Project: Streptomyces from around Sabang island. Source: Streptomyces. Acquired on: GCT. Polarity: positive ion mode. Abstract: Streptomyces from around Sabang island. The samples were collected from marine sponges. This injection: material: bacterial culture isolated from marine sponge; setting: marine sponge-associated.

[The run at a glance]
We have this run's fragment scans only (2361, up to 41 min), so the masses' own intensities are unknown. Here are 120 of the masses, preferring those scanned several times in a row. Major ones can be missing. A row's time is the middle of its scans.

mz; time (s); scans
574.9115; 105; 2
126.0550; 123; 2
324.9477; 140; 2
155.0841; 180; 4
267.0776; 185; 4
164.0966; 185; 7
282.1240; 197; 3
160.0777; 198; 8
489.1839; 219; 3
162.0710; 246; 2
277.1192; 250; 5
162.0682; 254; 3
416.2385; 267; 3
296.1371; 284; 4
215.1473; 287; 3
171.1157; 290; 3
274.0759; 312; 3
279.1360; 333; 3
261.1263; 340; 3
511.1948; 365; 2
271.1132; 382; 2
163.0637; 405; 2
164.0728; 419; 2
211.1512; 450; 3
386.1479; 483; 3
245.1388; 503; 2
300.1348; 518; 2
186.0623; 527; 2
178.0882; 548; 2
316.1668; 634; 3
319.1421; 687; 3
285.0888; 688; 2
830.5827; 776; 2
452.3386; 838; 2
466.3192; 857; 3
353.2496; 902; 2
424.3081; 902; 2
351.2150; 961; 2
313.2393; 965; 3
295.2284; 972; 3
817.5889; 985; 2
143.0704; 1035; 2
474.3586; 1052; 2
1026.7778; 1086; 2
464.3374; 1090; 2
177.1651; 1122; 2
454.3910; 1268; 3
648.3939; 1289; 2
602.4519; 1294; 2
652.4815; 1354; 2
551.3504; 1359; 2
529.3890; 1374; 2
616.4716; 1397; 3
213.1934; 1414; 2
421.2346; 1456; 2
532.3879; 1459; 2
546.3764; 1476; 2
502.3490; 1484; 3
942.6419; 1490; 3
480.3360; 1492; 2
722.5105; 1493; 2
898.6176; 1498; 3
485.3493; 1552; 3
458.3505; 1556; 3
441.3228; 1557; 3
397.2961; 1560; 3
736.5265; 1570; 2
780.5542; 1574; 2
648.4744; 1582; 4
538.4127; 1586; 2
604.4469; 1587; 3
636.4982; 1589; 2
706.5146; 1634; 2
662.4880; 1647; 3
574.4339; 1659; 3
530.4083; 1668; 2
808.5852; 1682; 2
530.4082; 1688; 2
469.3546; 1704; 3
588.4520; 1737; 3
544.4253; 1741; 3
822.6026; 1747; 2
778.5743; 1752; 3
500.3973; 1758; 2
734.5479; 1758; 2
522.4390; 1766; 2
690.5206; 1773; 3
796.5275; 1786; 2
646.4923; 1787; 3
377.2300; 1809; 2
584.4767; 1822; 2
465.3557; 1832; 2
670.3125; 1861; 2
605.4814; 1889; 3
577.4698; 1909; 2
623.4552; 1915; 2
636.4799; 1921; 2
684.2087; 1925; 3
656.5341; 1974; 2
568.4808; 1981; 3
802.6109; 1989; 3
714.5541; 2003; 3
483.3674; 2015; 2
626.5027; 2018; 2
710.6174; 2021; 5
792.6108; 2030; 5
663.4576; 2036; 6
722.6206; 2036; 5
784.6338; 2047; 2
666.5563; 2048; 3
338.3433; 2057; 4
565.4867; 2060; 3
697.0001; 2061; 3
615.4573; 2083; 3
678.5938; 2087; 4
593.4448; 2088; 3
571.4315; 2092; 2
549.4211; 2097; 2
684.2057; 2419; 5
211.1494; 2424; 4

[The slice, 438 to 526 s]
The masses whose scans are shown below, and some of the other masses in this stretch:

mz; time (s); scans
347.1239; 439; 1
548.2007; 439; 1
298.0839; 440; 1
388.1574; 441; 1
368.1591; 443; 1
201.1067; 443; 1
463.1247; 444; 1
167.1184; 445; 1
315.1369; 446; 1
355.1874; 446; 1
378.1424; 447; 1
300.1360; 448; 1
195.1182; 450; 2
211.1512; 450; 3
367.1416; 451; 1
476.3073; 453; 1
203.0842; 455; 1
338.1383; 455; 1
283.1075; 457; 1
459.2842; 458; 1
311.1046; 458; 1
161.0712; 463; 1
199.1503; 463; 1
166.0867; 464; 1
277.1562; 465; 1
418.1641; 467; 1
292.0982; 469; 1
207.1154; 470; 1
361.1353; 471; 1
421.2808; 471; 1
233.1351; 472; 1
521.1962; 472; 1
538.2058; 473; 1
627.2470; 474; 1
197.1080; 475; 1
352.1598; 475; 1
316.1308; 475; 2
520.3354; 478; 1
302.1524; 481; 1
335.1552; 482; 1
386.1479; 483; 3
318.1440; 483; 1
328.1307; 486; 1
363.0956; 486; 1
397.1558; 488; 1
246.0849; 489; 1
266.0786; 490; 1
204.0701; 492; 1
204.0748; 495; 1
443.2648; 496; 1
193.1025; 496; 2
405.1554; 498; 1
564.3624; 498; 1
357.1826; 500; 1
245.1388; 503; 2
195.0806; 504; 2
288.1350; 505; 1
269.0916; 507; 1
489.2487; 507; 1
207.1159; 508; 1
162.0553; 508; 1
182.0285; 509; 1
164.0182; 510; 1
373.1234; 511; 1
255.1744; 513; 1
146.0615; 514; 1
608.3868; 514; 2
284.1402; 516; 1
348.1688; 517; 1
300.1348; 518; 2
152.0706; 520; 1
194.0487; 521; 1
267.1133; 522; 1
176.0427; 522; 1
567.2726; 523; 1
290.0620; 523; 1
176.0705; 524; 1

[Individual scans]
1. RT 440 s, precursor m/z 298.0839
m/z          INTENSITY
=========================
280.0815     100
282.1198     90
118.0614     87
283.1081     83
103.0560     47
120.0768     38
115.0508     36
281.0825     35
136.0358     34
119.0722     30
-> Unknown.

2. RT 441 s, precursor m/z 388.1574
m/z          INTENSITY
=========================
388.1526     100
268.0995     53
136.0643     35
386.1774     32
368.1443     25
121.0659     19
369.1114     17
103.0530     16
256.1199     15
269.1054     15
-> Fragments with one fitting formula: 121.0659 C8H9O+.

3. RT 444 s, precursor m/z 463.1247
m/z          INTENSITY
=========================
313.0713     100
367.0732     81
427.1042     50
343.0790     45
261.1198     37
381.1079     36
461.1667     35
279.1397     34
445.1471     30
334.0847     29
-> Neutral losses: 2 H2O to 427.1042.

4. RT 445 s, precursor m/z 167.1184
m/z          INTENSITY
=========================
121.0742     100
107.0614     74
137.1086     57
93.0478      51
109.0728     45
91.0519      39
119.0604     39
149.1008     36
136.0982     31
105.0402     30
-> Ion C9H15N2O+, likely [M+H]+ of C9H14N2O; structure open. Some main peaks are unassigned, so the spectrum may be mixed.

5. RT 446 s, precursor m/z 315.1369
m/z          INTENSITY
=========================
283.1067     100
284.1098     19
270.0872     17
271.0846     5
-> Ion C17H19N2O4+, likely [M+H]+ of C17H18N2O4; structure open. Estimated probability 0.94. Likely class: Harmala alkaloids.
Peak formulas, by exact mass:
283.1067: C16H15N2O3+ (loss of CH4O)

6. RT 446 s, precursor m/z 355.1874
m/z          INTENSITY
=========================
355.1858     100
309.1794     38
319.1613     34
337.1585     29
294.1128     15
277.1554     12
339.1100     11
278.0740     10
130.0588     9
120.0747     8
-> Neutral losses: CH2O2 to 309.1794.

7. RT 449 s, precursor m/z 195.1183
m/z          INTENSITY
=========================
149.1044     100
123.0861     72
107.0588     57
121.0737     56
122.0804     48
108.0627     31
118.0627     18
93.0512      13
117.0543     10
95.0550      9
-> Not annotated.

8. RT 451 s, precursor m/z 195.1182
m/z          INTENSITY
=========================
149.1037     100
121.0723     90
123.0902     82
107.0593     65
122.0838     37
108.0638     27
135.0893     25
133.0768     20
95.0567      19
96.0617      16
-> No confident match or formula.

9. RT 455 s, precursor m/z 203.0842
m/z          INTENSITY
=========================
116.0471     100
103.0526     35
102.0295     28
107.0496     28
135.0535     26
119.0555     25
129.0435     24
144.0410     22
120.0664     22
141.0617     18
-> Unknown.

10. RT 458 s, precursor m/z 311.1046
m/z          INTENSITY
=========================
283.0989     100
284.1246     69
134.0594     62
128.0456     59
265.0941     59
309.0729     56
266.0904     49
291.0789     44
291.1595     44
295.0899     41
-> Tentative composition C17H15N2O4+. Some main peaks are unassigned, so the spectrum may be mixed.

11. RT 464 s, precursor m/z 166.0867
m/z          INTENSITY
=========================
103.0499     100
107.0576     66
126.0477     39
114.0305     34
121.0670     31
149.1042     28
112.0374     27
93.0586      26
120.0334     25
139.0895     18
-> Ion C9H12NO2+, likely [M+H]+ of C9H11NO2; structure open. Some main peaks are unassigned, so the spectrum may be mixed.

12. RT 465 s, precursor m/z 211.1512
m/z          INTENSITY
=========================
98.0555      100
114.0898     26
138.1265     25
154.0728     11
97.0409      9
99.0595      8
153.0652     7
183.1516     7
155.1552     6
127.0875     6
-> No annotation.

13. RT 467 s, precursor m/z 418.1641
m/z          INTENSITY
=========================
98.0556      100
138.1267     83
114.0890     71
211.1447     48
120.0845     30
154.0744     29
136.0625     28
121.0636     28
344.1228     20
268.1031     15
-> No confident match or formula.

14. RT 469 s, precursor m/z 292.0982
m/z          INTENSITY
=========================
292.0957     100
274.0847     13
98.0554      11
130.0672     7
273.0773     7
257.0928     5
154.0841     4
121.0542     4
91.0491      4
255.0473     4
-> Tentative composition C18H14NO3+.

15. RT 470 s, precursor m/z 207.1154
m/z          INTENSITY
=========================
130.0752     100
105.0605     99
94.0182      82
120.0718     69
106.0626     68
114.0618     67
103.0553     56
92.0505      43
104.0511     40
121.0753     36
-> Fragments with one fitting formula: 103.0553 C8H7+, 92.0505 C6H6N+.

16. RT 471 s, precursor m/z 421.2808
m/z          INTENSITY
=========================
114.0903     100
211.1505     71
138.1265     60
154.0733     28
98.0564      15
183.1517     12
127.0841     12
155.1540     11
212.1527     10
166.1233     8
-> Tentative composition C22H37N4O4+.

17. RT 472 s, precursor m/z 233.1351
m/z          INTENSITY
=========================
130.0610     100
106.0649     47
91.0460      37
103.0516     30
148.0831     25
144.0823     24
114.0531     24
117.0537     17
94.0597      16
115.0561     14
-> Fragments with one fitting formula: 106.0649 C7H8N+.

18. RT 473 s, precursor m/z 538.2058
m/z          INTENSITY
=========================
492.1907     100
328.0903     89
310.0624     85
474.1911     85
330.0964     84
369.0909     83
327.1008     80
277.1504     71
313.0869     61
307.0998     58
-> Neutral losses: CH2O2 + H2O to 474.1911.

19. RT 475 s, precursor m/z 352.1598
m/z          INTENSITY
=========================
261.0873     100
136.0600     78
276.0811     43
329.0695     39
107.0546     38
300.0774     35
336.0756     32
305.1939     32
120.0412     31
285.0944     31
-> No confident match or formula.

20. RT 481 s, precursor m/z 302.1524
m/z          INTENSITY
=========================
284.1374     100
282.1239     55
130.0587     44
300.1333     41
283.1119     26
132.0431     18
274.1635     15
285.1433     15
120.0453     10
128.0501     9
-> Fragments with one fitting formula: 128.0501 C9H6N+.

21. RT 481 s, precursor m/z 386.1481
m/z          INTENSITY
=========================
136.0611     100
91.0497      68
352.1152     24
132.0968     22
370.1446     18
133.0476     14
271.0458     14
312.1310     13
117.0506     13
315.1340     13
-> Ion C18H20N5O5+, likely [M+H]+ of C18H19N5O5; structure open. A better scan would help confirm this. Estimated probability 0.86.
Peak formulas, by exact mass:
91.0497: C2H7N2O2+
271.0458: C12H7N4O4+
315.1340: C17H19N2O4+ (loss of CHN3O)
352.1152: C18H16N4O4+•
Chance of each structure for C18H19N5O5 [M+H]+:
Cc1ccc(C(=O)OCC2OC(n3cnc4c(N)ncnc43)C(O)C2O)cc1 0.11
Nc1ncnc2c1ncn2C1OC(COC(=O)Cc2ccccc2)C(O)C1O 0.08
something else 0.81

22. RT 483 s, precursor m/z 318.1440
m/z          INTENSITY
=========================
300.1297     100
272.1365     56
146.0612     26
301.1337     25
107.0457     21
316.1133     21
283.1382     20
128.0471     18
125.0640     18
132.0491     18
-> Neutral losses: CH2O2 to 272.1365.

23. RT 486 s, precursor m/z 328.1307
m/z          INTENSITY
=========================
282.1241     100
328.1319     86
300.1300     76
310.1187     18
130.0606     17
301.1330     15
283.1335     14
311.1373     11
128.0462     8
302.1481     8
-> Ion C17H18N3O4+, likely [M+H]+ of C17H17N3O4; structure open. Estimated probability 0.84.
Peak formulas, by exact mass:
128.0462: C4H6N3O2+
130.0606: C4H8N3O2+
282.1241: C16H16N3O2+ (loss of CH2O2)
283.1335: C16H17N3O2+•
310.1187: C17H16N3O3+ (loss of H2O)
328.1319: C17H18N3O4+ (precursor)

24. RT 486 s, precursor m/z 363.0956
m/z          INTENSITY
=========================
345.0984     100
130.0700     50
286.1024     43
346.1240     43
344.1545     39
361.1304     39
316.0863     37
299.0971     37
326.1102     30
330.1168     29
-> Not annotated.

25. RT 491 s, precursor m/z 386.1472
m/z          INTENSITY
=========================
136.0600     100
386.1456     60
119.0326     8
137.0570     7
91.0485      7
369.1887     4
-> Ion C18H20N5O5+, likely [M+H]+ of C18H19N5O5; structure open. Estimated probability 0.98. Likely class: Purine nucleosides.
Peak formulas, by exact mass:
136.0600: C4H10NO4+
137.0570: C3H9N2O4+
386.1456: C18H20N5O5+ (precursor)
Chance of each structure for C18H19N5O5 [M+H]+:
Cc1ccc(C(=O)OCC2OC(n3cnc4c(N)ncnc43)C(O)C2O)cc1 0.13
Nc1ncnc2c1ncn2C1OC(COC(=O)Cc2ccccc2)C(O)C1O 0.10
something else 0.77

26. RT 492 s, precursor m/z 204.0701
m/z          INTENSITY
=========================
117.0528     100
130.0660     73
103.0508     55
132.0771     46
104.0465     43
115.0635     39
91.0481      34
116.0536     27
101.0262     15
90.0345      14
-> Unassigned.

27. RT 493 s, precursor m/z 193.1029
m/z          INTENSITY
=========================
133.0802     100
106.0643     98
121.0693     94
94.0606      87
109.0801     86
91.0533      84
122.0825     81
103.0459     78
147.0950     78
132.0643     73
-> Neutral losses: C2H4O2 to 133.0802. Candidate ion formulas, none certain: C7H17N2O2S+, score 0.14.

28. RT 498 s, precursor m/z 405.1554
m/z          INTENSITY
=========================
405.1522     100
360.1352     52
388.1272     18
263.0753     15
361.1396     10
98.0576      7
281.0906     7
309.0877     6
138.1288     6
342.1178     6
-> Neutral losses: NH3 to 388.1272. Fragments with one fitting formula: 138.1288 C9H16N+. Candidate ion formulas, none certain: C20H22N4NaO4+, score 0.21.

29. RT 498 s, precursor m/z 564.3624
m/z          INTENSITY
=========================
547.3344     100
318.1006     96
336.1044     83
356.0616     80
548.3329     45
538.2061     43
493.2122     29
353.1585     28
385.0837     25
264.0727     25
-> Tentative composition C24H54NO13+. This spectrum alone may not be enough to confirm it. Some main peaks are unassigned, so the spectrum may be mixed.

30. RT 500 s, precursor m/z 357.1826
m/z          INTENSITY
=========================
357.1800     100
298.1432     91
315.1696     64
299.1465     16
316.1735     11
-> Ion C20H25N2O4+, likely [M+H]+ of C20H24N2O4; structure open. Estimated probability 0.76.
Peak formulas, by exact mass:
298.1432: C18H20NO3+ (loss of C2H5NO)
315.1696: C18H23N2O3+ (loss of C2H2O)
Chance of each structure for C20H24N2O4 [M+H]+:
CC(=O)NCCc1ccc(O)cc1-c1cc(O)ccc1CCNC(C)=O (in silico) 0.09
CC(=O)NCCc1cccc(O)c1-c1c(O)cccc1CCNC(C)=O 0.08
CC(=O)NCCc1ccc(Oc2cc(CCNC(C)=O)ccc2O)cc1 0.08
CC(=O)NCCc1ccc(O)c(-c2cc(CCNC(C)=O)ccc2O)c1 0.07
something else 0.68

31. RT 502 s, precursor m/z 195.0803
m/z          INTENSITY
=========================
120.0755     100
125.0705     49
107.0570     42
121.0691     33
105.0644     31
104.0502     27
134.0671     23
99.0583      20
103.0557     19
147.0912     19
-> Fragments with one fitting formula: 103.0557 C8H7+.

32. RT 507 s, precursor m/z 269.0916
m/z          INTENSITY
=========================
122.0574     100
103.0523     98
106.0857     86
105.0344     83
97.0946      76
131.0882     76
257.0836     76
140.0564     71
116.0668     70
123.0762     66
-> Fragments with one fitting formula: 106.0857 C4H12NO2+.

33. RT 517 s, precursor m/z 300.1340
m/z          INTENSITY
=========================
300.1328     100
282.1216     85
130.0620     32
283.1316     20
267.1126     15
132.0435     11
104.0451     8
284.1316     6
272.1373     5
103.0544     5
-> Neutral losses: H2O to 282.1216. Fragments with one fitting formula: 103.0544 C8H7+. Candidate ion formulas, none certain: C14H19N3NaO3+, score 0.10.

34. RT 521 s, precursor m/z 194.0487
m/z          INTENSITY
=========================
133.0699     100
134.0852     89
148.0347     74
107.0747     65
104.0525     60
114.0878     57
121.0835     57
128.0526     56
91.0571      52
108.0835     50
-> No confident match or formula.

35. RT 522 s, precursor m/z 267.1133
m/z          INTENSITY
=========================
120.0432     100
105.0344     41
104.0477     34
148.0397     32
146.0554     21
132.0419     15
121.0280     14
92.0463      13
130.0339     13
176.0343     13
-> Ion C16H15N2O2+, likely [M+H]+ of C16H14N2O2; structure open.

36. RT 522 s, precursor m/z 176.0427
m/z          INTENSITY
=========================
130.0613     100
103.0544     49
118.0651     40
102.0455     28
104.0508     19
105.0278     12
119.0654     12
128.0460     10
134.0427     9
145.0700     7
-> Fragments with one fitting formula: 104.0508 C7H6N+.

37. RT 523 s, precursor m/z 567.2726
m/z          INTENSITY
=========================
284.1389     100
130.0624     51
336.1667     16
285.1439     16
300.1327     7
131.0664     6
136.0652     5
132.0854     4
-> Composition C32H35N6O4+; not identified further. Estimated probability 1.00. Likely class: Carboxylic acids and derivatives.
Peak formulas, by exact mass:
130.0624: C4H8N3O2+
284.1389: C16H18N3O2+
336.1667: C15H22N5O4+

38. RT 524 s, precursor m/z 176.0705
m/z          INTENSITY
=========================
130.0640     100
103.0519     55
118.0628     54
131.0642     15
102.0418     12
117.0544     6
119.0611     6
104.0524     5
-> Neutral losses: CH2O2 to 130.0640.

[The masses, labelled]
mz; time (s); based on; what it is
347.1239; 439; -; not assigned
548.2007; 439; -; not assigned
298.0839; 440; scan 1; not assigned
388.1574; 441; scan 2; not assigned
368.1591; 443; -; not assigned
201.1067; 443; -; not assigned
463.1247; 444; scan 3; not assigned
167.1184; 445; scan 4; probably C9H14N2O [M+H]+ (the spectrum may be mixed)
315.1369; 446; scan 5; probably C17H18N2O4 [M+H]+
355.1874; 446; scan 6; not assigned
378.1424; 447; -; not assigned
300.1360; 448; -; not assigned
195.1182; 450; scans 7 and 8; not assigned
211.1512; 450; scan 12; not assigned
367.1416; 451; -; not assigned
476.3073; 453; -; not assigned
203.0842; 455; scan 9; not assigned
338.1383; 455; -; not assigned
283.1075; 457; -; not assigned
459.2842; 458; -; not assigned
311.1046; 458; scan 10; tentatively C17H15N2O4+ (the spectrum may be mixed)
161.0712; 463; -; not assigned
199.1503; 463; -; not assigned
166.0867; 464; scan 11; probably C9H11NO2 [M+H]+ (the spectrum may be mixed)
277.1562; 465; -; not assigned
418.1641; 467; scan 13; not assigned
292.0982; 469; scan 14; tentatively C18H14NO3+
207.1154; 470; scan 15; not assigned
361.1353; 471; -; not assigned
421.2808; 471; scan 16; tentatively C22H37N4O4+
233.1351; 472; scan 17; not assigned
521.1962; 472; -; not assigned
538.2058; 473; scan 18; not assigned
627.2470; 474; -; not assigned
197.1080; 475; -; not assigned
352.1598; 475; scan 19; not assigned
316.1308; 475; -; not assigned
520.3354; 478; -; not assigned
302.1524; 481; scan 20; not assigned
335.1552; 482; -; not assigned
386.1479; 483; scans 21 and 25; probably C18H19N5O5 [M+H]+
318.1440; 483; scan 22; not assigned
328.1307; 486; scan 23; probably C17H17N3O4 [M+H]+
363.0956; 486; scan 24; not assigned
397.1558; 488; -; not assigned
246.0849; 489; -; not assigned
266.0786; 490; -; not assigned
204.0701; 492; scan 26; not assigned
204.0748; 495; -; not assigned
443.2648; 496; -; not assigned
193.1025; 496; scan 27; not assigned
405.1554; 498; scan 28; not assigned
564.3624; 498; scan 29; tentatively C24H54NO13+ (the spectrum may be mixed)
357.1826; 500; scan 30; probably C20H24N2O4 [M+H]+
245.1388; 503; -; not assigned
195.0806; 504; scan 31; not assigned
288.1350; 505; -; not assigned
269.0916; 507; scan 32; not assigned
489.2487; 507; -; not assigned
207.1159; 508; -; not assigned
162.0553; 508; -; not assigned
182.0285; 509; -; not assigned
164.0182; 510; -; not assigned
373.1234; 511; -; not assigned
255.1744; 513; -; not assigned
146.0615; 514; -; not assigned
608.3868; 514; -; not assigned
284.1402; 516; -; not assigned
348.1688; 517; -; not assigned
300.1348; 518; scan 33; not assigned
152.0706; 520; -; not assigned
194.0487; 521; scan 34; not assigned
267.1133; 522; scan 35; probably C16H14N2O2 [M+H]+
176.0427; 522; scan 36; not assigned
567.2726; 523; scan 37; C32H35N6O4+
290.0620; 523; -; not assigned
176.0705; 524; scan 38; not assigned